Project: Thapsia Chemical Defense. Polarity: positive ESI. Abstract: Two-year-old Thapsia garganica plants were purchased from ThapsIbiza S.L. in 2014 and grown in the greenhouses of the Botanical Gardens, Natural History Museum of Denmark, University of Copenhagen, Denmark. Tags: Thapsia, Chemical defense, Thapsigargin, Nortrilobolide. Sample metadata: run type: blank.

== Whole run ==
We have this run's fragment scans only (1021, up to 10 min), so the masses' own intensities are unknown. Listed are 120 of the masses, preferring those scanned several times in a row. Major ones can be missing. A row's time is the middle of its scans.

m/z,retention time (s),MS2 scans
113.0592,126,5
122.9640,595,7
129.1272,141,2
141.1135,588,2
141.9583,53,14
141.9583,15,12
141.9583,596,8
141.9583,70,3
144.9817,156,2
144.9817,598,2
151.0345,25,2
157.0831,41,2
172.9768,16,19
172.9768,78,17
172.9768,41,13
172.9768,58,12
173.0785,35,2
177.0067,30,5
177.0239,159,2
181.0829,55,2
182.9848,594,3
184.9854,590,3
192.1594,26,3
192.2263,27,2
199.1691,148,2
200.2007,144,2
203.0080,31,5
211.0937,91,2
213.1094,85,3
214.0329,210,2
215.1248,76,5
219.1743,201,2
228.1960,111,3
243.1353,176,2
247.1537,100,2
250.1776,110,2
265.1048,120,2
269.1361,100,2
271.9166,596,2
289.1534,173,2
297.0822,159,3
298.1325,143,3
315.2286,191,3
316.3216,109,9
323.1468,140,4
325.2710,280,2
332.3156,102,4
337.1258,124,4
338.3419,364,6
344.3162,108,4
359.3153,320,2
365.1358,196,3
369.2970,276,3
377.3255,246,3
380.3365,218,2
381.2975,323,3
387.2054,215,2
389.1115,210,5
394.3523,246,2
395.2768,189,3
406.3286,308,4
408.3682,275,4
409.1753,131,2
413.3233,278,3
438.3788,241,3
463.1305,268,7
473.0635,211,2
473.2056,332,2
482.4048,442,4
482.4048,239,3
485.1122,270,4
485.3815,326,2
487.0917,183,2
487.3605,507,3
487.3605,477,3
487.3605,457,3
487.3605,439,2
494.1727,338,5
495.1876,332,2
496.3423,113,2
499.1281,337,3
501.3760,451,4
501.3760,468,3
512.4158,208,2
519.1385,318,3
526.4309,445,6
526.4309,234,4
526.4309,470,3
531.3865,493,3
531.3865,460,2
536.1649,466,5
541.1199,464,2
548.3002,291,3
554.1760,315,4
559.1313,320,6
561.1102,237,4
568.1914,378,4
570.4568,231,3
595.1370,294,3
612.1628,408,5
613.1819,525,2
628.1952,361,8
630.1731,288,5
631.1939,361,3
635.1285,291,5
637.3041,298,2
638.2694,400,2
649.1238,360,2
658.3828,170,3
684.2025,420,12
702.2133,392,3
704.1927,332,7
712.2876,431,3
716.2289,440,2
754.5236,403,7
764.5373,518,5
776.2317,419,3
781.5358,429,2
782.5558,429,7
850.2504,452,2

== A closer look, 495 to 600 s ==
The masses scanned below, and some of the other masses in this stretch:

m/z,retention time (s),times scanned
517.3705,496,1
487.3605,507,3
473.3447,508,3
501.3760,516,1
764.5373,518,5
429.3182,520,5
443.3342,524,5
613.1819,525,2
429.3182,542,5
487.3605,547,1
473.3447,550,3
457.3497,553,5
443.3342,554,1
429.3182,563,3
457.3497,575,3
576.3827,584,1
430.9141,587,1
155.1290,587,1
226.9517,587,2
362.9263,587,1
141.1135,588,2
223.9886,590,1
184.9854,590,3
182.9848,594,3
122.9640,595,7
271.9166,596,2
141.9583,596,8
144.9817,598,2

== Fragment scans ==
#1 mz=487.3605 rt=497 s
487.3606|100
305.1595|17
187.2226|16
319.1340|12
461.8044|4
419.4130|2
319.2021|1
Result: Ion formula probably C25H52NaO7+. This scan alone may not settle the call.

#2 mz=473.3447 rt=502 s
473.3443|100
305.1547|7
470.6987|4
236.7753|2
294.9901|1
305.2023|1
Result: [M+Na]+ of C24H50O7; a weak lead is Hexaethylene glycol monododecyl ether, CCCCCCCCCCCCOCCOCCOCCOCCOCCOCCO or something close to it.

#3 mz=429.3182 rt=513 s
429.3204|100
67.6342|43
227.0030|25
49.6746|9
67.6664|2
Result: Ion formula probably C22H46NaO6+. This scan alone may not settle the call.

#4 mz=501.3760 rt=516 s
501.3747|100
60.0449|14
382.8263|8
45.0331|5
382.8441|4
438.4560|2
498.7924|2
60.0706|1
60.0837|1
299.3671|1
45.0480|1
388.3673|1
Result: Ion formula probably C26H54NaO7+. This scan alone may not settle the call.

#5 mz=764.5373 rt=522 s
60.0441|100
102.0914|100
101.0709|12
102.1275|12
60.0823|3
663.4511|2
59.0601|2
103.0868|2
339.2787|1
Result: Small ions: 102.1275 C6H16N+, 101.0709 C4H9N2O+, 60.0441 C2H6NO+.

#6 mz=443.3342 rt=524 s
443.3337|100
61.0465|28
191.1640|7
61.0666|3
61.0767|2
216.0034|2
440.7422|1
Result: Ion formula probably C23H48NaO6+. This scan alone may not settle the call.

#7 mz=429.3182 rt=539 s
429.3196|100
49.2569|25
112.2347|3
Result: Ion formula probably C22H46NaO6+. This scan alone may not settle the call.

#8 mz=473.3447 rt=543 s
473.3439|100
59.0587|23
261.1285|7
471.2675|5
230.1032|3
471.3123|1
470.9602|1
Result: Ion formula probably C24H50NaO7+. This scan alone may not settle the call.

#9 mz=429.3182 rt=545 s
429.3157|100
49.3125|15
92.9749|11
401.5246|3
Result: Ion formula probably C22H46NaO6+. This scan alone may not settle the call.

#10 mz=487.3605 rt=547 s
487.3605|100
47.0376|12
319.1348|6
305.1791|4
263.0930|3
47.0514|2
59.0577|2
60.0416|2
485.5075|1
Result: Ion formula probably C25H52NaO7+. This scan alone may not settle the call.

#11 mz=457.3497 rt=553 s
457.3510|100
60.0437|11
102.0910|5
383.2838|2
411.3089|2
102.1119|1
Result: Ion formula probably C24H50NaO6+. This scan alone may not settle the call.

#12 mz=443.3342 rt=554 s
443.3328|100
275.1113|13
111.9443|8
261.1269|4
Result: Ion formula probably C23H48NaO6+. This scan alone may not settle the call.

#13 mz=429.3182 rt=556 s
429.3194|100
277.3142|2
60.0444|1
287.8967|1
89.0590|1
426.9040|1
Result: Ion formula probably C22H46NaO6+. This scan alone may not settle the call.

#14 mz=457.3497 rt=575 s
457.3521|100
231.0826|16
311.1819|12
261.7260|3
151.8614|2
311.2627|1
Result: Ion formula C24H50NaO6+; adduct and structure open. This scan alone may not settle the call.

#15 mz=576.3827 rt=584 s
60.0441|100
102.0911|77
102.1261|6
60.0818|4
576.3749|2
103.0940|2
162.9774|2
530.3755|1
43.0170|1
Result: Tentative formulas, best first: C40H50NO2+, score 0.77; C28H54N3O9+, score 0.08. The first would be C40H49NO2 as [M+H]+. If C40H50NO2+: assigned ions: 102.0911 C5H12NO+, 60.0441 C2H6NO+.

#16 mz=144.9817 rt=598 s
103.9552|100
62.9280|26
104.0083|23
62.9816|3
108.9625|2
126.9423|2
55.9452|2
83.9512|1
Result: Reads as inorganic or metal-containing ion.

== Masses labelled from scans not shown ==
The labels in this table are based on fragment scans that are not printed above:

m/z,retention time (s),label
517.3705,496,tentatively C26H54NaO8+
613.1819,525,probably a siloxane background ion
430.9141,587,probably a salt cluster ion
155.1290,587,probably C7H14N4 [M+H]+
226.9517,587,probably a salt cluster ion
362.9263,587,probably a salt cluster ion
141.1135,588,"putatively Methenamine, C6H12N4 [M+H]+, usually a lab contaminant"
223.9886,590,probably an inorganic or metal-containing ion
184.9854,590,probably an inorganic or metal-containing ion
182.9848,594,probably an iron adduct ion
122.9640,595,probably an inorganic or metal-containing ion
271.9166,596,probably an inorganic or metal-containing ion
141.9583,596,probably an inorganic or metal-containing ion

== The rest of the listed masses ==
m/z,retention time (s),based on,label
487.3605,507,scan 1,tentatively C25H52NaO7+
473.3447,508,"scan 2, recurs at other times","tentatively Hexaethylene glycol monododecyl ether or an isomer, C24H50O7 [M+Na]+, usually a lab contaminant (perhaps background, or a peak's tail)"
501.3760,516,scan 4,tentatively C26H54NaO7+
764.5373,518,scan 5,unknown
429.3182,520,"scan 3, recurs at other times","tentatively C22H46NaO6+ (perhaps background, or a peak's tail)"
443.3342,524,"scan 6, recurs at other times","tentatively C23H48NaO6+ (perhaps background, or a peak's tail)"
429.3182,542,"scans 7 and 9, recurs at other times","tentatively C22H46NaO6+ (perhaps background, or a peak's tail)"
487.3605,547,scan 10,tentatively C25H52NaO7+
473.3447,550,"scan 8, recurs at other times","tentatively C24H50NaO7+ (perhaps background, or a peak's tail)"
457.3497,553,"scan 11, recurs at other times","tentatively C24H50NaO6+ (perhaps background, or a peak's tail)"
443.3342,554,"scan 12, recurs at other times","tentatively C23H48NaO6+ (perhaps background, or a peak's tail)"
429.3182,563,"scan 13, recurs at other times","tentatively C22H46NaO6+ (perhaps background, or a peak's tail)"
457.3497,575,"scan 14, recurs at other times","probably C24H50NaO6+ (perhaps background, or a peak's tail)"
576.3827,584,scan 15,unknown
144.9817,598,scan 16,probably an inorganic or metal-containing ion